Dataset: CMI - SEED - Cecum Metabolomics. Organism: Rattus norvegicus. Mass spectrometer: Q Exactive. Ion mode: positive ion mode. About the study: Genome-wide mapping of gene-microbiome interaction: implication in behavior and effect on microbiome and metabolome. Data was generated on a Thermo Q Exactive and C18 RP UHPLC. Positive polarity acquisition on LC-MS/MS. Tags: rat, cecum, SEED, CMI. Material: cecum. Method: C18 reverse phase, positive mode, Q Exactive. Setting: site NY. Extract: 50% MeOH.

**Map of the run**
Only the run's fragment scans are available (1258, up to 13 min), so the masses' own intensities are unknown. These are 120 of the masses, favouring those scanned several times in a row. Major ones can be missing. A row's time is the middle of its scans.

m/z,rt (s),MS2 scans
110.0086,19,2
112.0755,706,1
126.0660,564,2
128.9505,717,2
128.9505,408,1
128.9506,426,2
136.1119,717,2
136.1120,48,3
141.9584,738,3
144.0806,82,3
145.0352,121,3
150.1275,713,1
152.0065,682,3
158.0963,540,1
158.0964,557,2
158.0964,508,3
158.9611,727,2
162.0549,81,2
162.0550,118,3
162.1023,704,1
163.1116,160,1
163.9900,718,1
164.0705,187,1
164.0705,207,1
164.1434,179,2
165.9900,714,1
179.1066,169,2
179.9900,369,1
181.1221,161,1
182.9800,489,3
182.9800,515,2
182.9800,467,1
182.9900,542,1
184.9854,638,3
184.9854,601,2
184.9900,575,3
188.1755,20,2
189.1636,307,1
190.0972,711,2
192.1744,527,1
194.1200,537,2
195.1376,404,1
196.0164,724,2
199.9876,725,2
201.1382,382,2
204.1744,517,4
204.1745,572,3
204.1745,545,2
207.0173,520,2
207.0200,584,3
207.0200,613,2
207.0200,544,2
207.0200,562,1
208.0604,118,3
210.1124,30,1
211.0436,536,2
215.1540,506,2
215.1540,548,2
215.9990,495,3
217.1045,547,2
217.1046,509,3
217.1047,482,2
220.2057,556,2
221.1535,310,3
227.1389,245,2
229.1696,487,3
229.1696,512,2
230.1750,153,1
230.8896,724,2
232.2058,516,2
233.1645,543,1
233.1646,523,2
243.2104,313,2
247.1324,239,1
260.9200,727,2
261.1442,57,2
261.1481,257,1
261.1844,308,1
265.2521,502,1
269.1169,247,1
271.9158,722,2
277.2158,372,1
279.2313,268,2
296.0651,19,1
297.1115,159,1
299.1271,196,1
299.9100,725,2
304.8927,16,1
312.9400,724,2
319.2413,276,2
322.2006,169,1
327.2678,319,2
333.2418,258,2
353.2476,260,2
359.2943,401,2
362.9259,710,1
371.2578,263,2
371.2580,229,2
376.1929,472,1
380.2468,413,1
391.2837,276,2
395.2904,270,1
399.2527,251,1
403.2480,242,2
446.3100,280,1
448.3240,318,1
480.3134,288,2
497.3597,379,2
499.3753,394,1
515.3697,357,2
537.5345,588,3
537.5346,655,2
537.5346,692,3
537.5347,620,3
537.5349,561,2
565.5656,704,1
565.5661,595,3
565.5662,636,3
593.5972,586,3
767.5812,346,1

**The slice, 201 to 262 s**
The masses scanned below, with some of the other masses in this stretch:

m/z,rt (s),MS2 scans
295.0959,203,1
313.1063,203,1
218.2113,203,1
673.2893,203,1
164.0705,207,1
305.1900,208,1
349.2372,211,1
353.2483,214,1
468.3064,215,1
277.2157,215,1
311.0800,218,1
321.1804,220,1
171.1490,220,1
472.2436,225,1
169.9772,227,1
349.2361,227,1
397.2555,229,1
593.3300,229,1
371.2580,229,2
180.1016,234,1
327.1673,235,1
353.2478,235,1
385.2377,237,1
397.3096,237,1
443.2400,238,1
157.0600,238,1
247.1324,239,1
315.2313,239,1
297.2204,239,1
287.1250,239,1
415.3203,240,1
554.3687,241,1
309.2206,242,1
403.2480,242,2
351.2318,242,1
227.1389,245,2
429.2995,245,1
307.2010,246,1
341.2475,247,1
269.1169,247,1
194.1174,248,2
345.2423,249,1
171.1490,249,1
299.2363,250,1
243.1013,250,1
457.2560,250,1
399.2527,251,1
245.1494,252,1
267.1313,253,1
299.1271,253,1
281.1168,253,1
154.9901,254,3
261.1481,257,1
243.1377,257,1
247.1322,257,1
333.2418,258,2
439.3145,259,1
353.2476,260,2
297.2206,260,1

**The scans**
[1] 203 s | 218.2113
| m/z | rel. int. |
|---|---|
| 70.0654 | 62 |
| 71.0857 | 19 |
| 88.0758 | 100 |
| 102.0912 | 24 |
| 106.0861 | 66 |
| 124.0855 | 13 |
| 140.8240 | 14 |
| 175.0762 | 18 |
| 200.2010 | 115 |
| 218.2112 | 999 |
Tentatively 2-[2-hydroxyethyl(octyl)amino]ethanol, CCCCCCCCN(CCO)CCO (C12H27NO2, [M+H]+). (p = 0.58). Likely class: Organonitrogen compounds.
Assigned peaks: 218.2112 C12H28NO2+ (precursor) | 200.2010 C12H26NO+ loss of H2O | 106.0861 C4H12NO2+ loss of C8H16 | 102.0912 C5H12NO+ loss of C7H16O | 88.0758 C4H10NO+ loss of C8H18O | 71.0857 C5H11+ loss of C7H17NO2 | 70.0654 C4H8N+
Candidates, with the chance of each: 2-[2-hydroxyethyl(octyl)amino]ethanol, CCCCCCCCN(CCO)CCO as [M+H]+, p=0.58 | Dodecanoic acid, CCCCCCCCCCCC(=O)O as [M+NH4]+, p=0.07 | something else, p=0.35

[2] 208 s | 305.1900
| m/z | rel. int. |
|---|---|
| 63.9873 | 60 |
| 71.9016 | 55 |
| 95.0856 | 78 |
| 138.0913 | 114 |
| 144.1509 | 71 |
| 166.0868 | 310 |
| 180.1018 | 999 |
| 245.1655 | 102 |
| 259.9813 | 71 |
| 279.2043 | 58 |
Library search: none. Formula: undetermined. Fragments with one fitting formula: 95.0856 C7H11+.

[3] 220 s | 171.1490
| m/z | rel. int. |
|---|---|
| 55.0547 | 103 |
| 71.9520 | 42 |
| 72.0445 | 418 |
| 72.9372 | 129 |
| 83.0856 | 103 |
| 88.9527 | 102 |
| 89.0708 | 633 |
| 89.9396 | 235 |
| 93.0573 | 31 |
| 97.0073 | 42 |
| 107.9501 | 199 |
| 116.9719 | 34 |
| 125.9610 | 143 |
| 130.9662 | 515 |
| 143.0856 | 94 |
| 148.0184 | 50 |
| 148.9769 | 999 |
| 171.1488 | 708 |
Tentative composition C9H19N2O+. Some main peaks are unassigned, so the spectrum may be mixed.

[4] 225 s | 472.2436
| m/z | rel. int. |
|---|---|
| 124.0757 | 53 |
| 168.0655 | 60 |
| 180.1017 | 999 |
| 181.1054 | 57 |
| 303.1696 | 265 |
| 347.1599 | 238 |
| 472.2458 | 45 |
Tentative composition C25H34N3O6+. This ion alone may not settle the call. (p = 0.65).
Assigned peaks: 472.2458 C25H34N3O6+ (precursor) | 347.1599 C18H23N2O5+ loss of C7H11NO | 303.1696 C17H23N2O3+ loss of C8H11NO3 | 180.1017 C10H14NO2+ | 168.0655 C8H10NO3+ | 124.0757 C7H10NO+

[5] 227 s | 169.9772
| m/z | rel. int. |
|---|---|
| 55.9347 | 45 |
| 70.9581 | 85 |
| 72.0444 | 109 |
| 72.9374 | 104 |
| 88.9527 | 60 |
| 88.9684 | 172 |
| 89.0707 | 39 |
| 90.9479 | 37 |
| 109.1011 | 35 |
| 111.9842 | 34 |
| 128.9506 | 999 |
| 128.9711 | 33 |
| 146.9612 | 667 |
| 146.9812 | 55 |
Likely inorganic or metal-containing ion. (p = 0.80)

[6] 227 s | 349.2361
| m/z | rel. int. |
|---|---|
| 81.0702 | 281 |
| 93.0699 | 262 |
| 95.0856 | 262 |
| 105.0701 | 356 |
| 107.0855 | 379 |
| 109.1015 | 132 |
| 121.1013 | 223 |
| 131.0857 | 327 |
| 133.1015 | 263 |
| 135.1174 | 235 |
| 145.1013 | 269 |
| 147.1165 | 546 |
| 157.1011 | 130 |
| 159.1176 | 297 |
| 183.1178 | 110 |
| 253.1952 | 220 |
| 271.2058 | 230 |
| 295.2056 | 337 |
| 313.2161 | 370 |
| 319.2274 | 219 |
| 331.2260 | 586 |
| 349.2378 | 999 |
[M+H]+ of C21H32O4; a weak lead is Alfadolone, CC12CC(=O)C3C(CCC4CC(O)CCC43C)C1CCC2C(=O)CO or something close to it. (p = 0.68).
Assigned peaks: 349.2378 C21H33O4+ (precursor) | 331.2260 C21H31O3+ loss of H2O | 319.2274 C20H31O3+ loss of CH2O | 313.2161 C21H29O2+ loss of 2 H2O | 295.2056 C21H27O+ loss of 3 H2O | 271.2058 C19H27O+ loss of C2H6O3 | 253.1952 C19H25+ | 159.1176 C12H15+ loss of C9H18O4 | 157.1011 C12H13+ loss of C9H20O4 | 147.1165 C11H15+ | 145.1013 C11H13+ | 135.1174 C10H15+ | 133.1015 C10H13+ | 131.0857 C10H11+ | 121.1013 C9H13+ | 109.1015 C8H13+ | 107.0855 C8H11+ | 105.0701 C8H9+ | 95.0856 C7H11+ | 93.0699 C7H9+ | 81.0702 C6H9+
Candidates for C21H32O4 [M+H]+, with the chance of each: Alfadolone, CC12CC(=O)C3C(CCC4CC(O)CCC43C)C1CCC2C(=O)CO, p=0.47 | CC(=O)C1(O)CCC2C3CCC4CC(O)CCC4(C)C3C(=O)CC21C, p=0.20 | CC(=O)C1CCC2C3CCC4CC(O)C(O)CC4(C)C3C(=O)CC12C, p=0.07 | something else, p=0.26

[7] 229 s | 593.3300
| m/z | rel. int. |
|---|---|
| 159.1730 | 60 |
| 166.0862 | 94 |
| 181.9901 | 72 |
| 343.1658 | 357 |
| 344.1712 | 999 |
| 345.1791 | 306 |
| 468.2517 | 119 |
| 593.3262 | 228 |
Likely formula C33H44N4O6 ([M+H]+, ion C33H45N4O6+).

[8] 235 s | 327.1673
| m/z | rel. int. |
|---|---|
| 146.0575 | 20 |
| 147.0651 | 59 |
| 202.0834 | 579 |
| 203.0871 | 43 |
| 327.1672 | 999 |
Tentative composition C17H24N2NaO3+. (p = 0.69).
Assigned peaks: 327.1672 C17H24N2NaO3+ (precursor) | 202.0834 C10H13NNaO2+ loss of C7H11NO

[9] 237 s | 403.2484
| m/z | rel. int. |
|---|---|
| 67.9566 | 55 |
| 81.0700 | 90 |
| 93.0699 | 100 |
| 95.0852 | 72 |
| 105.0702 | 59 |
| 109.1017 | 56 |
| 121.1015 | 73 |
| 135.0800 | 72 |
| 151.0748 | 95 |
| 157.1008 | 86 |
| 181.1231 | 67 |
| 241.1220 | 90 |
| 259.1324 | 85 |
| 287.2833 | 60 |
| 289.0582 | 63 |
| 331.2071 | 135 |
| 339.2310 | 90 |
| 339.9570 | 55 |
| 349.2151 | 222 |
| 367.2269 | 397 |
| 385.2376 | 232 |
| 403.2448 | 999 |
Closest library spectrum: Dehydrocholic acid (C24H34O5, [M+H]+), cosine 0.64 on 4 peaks; too weak to name it. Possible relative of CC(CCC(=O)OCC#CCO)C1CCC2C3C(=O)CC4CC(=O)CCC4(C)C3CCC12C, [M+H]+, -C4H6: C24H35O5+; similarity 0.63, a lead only. Tentative formulas, best first: C24H35O5+ 0.81. Assuming C24H35O5+: fragment formulas: 385.2376 C24H33O4+, 367.2269 C24H31O3+, 349.2151 C24H29O2+, 339.2310 C23H31O2+, 259.1324 C16H19O3+, 241.1220 C16H17O2+, 181.1231 C11H17O2+, 157.1008 C12H13+, 151.0748 C9H11O2+, 135.0800 C9H11O+, 121.1015 C9H13+, 109.1017 C8H13+, 105.0702 C8H9+, 95.0852 C7H11+, 93.0699 C7H9+, 81.0700 C6H9+. Mass differences fit H2O to 385.2376, 2 H2O to 367.2269.

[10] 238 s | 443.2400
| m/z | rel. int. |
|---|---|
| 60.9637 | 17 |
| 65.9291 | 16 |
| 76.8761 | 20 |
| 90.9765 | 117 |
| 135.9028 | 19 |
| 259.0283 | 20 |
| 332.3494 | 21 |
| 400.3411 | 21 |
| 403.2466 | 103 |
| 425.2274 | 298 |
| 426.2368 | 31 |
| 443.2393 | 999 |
Ion formula C24H36NaO6+; adduct and structure open. A better scan would help confirm this.

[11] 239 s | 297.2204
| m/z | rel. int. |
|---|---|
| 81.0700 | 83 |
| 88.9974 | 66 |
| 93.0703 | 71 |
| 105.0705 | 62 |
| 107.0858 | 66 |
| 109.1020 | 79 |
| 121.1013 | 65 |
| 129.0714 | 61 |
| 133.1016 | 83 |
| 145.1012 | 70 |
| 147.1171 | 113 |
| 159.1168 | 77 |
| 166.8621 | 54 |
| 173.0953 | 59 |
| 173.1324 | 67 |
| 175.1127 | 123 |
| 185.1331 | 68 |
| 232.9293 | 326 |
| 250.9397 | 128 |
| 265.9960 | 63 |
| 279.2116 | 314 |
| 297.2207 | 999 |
Ion formula C21H29O+; adduct and structure open.

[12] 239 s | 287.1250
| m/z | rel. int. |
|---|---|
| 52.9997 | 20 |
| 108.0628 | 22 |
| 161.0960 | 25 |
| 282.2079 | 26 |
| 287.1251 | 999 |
Tentative composition C15H20NaO4+.

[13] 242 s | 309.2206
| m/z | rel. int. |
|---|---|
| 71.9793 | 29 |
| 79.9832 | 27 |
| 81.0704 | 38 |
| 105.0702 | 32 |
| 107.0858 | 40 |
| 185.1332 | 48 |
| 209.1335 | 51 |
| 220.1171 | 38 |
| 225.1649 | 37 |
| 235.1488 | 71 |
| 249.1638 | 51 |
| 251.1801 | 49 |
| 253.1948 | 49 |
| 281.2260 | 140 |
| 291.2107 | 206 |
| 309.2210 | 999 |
Tentative composition C22H29O+. A better scan would help confirm this. (p = 0.84).
Assigned peaks: 309.2210 C22H29O+ (precursor) | 291.2107 C22H27+ loss of H2O | 281.2260 C21H29+ loss of CO | 253.1948 C19H25+ loss of C3H4O | 251.1801 C19H23+ loss of C3H6O | 249.1638 C19H21+ loss of C3H8O | 235.1488 C18H19+ loss of C4H10O | 185.1332 C14H17+ loss of C8H12O | 107.0858 C8H11+ | 105.0702 C8H9+ | 81.0704 C6H9+

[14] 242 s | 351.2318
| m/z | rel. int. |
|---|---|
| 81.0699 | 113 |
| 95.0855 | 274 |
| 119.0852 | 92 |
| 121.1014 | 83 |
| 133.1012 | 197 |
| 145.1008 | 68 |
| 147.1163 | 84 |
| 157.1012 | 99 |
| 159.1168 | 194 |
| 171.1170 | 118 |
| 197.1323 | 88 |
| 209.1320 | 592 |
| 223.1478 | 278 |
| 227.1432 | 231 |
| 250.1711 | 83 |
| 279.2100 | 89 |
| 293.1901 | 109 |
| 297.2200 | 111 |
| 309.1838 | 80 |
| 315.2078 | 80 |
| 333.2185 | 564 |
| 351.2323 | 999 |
Tentative composition C24H31O2+. (p = 0.73).
Assigned peaks: 351.2323 C24H31O2+ (precursor) | 309.1838 C21H25O2+ loss of C3H6 | 297.2200 C21H29O+ loss of C3H2O | 293.1901 C21H25O+ loss of C3H6O | 279.2100 C21H27+ loss of C3H4O2 | 250.1711 C19H22+• | 227.1432 C16H19O+ loss of C8H12O | 223.1478 C17H19+ loss of C7H12O2 | 209.1320 C16H17+ loss of C8H14O2 | 197.1323 C15H17+ loss of C9H14O2 | 171.1170 C13H15+ loss of C11H16O2 | 159.1168 C12H15+ loss of C12H16O2 | 157.1012 C12H13+ loss of C12H18O2 | 147.1163 C11H15+ | 145.1008 C11H13+ | 133.1012 C10H13+ | 121.1014 C9H13+ | 119.0852 C9H11+ | 95.0855 C7H11+ | 81.0699 C6H9+
Candidates for C24H34O4 [M+H-2H2O]+, with the chance of each: 12alpha-hydroxy-3-oxochola-4,6-dien-24-oate, CC(CCC(=O)O)C1CCC2C3C=CC4=CC(=O)CCC4(C)C3CC(O)C12C, p=0.14 | something else, p=0.86

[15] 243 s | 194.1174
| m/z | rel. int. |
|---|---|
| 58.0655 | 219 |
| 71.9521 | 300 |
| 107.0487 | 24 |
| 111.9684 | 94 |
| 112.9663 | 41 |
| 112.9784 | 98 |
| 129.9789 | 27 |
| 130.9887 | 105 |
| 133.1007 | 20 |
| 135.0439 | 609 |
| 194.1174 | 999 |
Likely formula C11H16NO2 ([M]+, ion C11H16NO2+). (p = 0.81).
Assigned peaks: 194.1174 C11H16NO2+ (precursor) | 135.0439 C8H7O2+ loss of C3H9N | 58.0655 C3H8N+ loss of C8H8O2
Candidates for C11H16NO2 [M]+, with the chance of each: (4-carboxyphenyl)methyl-trimethylazanium, C[N+](C)(C)Cc1ccc(C(=O)O)cc1, p=0.48 | (3-carboxyphenyl)methyl-trimethylazanium, C[N+](C)(C)Cc1cccc(C(=O)O)c1, p=0.03 | something else, p=0.49

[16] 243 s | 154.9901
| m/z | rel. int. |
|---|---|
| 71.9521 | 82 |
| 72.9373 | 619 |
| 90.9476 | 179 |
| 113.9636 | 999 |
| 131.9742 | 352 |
Likely inorganic or metal-containing ion. (p = 0.80)

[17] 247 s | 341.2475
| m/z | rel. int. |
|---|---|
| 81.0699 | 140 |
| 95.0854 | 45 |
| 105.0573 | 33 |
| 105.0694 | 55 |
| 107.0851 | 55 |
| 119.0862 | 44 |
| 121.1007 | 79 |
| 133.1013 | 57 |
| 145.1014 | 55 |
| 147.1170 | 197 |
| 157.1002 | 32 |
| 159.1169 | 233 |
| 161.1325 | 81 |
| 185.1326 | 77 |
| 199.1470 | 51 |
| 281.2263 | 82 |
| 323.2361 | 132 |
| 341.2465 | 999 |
Ion formula C23H33O2+; adduct and structure open. (p = 0.97). Likely class: Steroids and steroid derivatives. A better scan would help confirm this.
Assigned peaks: 341.2465 C23H33O2+ (precursor) | 323.2361 C23H31O+ loss of H2O | 281.2263 C21H29+ loss of C2H4O2 | 199.1470 C15H19+ loss of C8H14O2 | 185.1326 C14H17+ loss of C9H16O2 | 161.1325 C12H17+ loss of C11H16O2 | 159.1169 C12H15+ loss of C11H18O2 | 157.1002 C12H13+ loss of C11H20O2 | 147.1170 C11H15+ loss of C12H18O2 | 145.1014 C11H13+ loss of C12H20O2 | 133.1013 C10H13+ | 121.1007 C9H13+ | 119.0862 C9H11+ | 107.0851 C8H11+ | 105.0694 C8H9+ | 95.0854 C7H11+ | 81.0699 C6H9+

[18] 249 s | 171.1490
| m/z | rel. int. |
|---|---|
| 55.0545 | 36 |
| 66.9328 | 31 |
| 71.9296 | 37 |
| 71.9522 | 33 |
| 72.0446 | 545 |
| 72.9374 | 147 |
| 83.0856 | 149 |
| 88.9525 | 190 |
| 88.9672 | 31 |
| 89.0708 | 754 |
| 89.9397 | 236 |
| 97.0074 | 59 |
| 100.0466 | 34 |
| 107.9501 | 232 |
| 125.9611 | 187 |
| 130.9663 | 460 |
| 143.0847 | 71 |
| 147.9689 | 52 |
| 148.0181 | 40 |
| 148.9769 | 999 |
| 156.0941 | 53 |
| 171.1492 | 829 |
Tentative composition C9H19N2O+.

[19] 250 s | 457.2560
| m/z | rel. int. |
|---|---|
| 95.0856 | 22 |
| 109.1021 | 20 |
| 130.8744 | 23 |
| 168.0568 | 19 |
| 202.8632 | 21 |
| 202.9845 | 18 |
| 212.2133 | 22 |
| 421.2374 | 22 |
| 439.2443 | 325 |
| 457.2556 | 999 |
Tentative composition C25H38NaO6+. (p = 0.89).
Assigned peaks: 457.2556 C25H38NaO6+ (precursor) | 439.2443 C25H36NaO5+ loss of H2O | 109.1021 C8H13+ | 95.0856 C7H11+

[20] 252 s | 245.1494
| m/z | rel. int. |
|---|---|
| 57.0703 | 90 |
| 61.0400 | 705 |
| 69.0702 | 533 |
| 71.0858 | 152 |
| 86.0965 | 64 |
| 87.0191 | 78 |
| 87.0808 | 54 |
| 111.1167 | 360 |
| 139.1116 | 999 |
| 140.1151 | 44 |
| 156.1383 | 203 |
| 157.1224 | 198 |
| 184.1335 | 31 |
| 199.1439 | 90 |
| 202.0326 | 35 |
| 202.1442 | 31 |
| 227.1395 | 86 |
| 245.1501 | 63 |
Tentatively 2-(carbamoylcarbamoyl)-2-ethyl-3-methylhexanoic acid, CCCC(C)C(CC)(C(=O)O)C(=O)NC(N)=O (C11H20N2O4, [M+H]+). (p = 0.67). Likely class: Carboxylic acids and derivatives.
Assigned peaks: 245.1501 C11H21N2O4+ (precursor) | 227.1395 C11H19N2O3+ loss of H2O | 199.1439 C10H19N2O2+ loss of CH2O2 | 157.1224 C9H17O2+ loss of C2H4N2O2 | 156.1383 C9H18NO+ loss of C2H3NO3 | 139.1116 C9H15O+ loss of C2H6N2O3 | 111.1167 C8H15+ loss of C3H6N2O4 | 87.0808 C5H11O+ loss of C6H10N2O3 | 87.0191 C2H3N2O2+ loss of C9H18O2 | 86.0965 C5H12N+ loss of C6H9NO4 | 71.0858 C5H11+ loss of C6H10N2O4 | 69.0702 C5H9+ loss of C6H12N2O4 | 57.0703 C4H9+ loss of C7H12N2O4
Candidates for C11H20N2O4 [M+H]+, with the chance of each: 2-(carbamoylcarbamoyl)-2-ethyl-3-methylhexanoic acid, CCCC(C)C(CC)(C(=O)O)C(=O)NC(N)=O, p=0.67 | something else, p=0.33

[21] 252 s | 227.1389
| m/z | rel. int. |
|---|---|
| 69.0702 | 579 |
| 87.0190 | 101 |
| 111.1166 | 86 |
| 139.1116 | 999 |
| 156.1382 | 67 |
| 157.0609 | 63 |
Tentatively pentobarbital, CCCC(C)C1(CC)C(=O)NC(=O)NC1=O (C11H18N2O3, [M+H]+). (p = 0.66). Likely class: Diazines.
Assigned peaks: 157.0609 C6H9N2O3+ loss of C5H10 | 156.1382 C9H18NO+ loss of C2HNO2 | 139.1116 C9H15O+ loss of C2H4N2O2 | 111.1166 C8H15+ loss of C3H4N2O3 | 87.0190 C2H3N2O2+ loss of C9H16O | 69.0702 C5H9+ loss of C6H10N2O3
Candidates for C11H18N2O3 [M+H]+, with the chance of each: pentobarbital, CCCC(C)C1(CC)C(=O)NC(=O)NC1=O, p=0.66 | Amobarbital, CCC1(CCC(C)C)C(=O)N=C(O)NC1=O, p=0.20 | something else, p=0.14

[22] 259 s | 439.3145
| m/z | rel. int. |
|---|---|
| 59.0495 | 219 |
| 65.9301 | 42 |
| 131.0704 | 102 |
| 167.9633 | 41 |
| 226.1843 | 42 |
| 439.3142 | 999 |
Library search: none. Formula: undetermined. Fragments with one fitting formula: 131.0704 C6H11O3+, 59.0495 C3H7O+.

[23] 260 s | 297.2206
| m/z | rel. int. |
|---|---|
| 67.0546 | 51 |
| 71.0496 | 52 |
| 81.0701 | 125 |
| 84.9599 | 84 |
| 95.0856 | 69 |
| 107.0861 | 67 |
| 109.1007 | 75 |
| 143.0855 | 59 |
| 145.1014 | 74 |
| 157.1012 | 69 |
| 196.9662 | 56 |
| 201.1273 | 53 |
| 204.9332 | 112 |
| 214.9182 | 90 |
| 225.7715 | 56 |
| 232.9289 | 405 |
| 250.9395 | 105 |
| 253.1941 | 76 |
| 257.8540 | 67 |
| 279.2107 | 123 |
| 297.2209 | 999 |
Tentative composition C21H29O+.

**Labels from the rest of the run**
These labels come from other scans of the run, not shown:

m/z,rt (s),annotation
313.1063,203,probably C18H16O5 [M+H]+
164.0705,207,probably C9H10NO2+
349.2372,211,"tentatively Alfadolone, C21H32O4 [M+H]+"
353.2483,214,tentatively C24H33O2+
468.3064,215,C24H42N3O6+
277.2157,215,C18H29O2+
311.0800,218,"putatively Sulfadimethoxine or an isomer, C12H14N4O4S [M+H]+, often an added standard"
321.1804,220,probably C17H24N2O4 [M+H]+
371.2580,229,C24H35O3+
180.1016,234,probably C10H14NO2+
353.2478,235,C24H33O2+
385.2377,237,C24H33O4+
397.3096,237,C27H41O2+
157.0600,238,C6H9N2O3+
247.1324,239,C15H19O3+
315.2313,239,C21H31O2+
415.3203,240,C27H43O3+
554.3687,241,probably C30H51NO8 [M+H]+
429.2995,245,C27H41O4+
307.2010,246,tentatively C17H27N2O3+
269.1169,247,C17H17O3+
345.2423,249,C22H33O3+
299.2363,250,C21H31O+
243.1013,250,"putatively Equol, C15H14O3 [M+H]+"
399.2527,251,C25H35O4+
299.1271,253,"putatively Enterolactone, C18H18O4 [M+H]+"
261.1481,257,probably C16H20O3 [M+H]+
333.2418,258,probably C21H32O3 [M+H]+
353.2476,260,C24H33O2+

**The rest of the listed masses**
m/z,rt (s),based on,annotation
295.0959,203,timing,probably [M+H-H2O]+ of the molecule that gives 313.1063 (C18H16O5)
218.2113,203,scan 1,"tentatively 2-[2-hydroxyethyl(octyl)amino]ethanol, C12H27NO2 [M+H]+, usually a lab contaminant"
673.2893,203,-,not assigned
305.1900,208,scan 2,not assigned
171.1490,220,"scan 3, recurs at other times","tentatively C9H19N2O+ (the spectrum may be mixed) (perhaps background, or a peak's tail)"
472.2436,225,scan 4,tentatively C25H34N3O6+
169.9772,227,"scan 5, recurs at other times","probably an inorganic or metal-containing ion (perhaps background, or a peak's tail)"
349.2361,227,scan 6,"tentatively Alfadolone or an isomer, C21H32O4 [M+H]+"
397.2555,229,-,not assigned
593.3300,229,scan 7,probably C33H44N4O6 [M+H]+
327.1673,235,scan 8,tentatively C17H24N2NaO3+
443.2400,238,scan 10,probably C24H36NaO6+
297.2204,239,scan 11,probably C21H29O+
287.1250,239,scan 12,tentatively C15H20NaO4+
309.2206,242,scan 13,tentatively C22H29O+
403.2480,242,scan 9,not assigned
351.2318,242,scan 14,tentatively C24H31O2+
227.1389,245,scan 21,"tentatively pentobarbital, C11H18N2O3 [M+H]+"
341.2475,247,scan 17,probably C23H33O2+
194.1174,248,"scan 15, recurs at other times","probably C11H16NO2 [M]+ (perhaps background, or a peak's tail)"
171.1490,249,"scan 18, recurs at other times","tentatively C9H19N2O+ (perhaps background, or a peak's tail)"
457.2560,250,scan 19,tentatively C25H38NaO6+
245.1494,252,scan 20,"tentatively 2-(carbamoylcarbamoyl)-2-ethyl-3-methylhexanoic acid, C11H20N2O4 [M+H]+"
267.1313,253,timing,probably [M+Na]+ of the molecule that gives 245.1494 (C11H20N2O4)
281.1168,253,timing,probably [M+H-H2O]+ of the molecule that gives 299.1271 (putatively Enterolactone)
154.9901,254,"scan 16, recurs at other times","probably an inorganic or metal-containing ion (perhaps background, or a peak's tail)"
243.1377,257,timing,probably [M+H-H2O]+ of the molecule that gives 261.1481 (C16H20O3)
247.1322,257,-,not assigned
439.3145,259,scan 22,not assigned
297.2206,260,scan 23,tentatively C21H29O+

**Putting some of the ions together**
- At 203 s, 2 masses probably come from one molecule, C18H16O5: 313.1063 [M+H]+ and 295.0959 [M+H-H2O]+.
- At 252 s, 2 masses probably come from one molecule, tentatively 2-(carbamoylcarbamoyl)-2-ethyl-3-methylhexanoic acid (C11H20N2O4): 245.1494 [M+H]+ and 267.1313 [M+Na]+.
- At 253 s, 2 masses probably come from one molecule, putatively Enterolactone (C18H18O4): 299.1271 [M+H]+ and 281.1168 [M+H-H2O]+.
- At 257 s, 2 masses probably come from one molecule, C16H20O3: 261.1481 [M+H]+ and 243.1377 [M+H-H2O]+.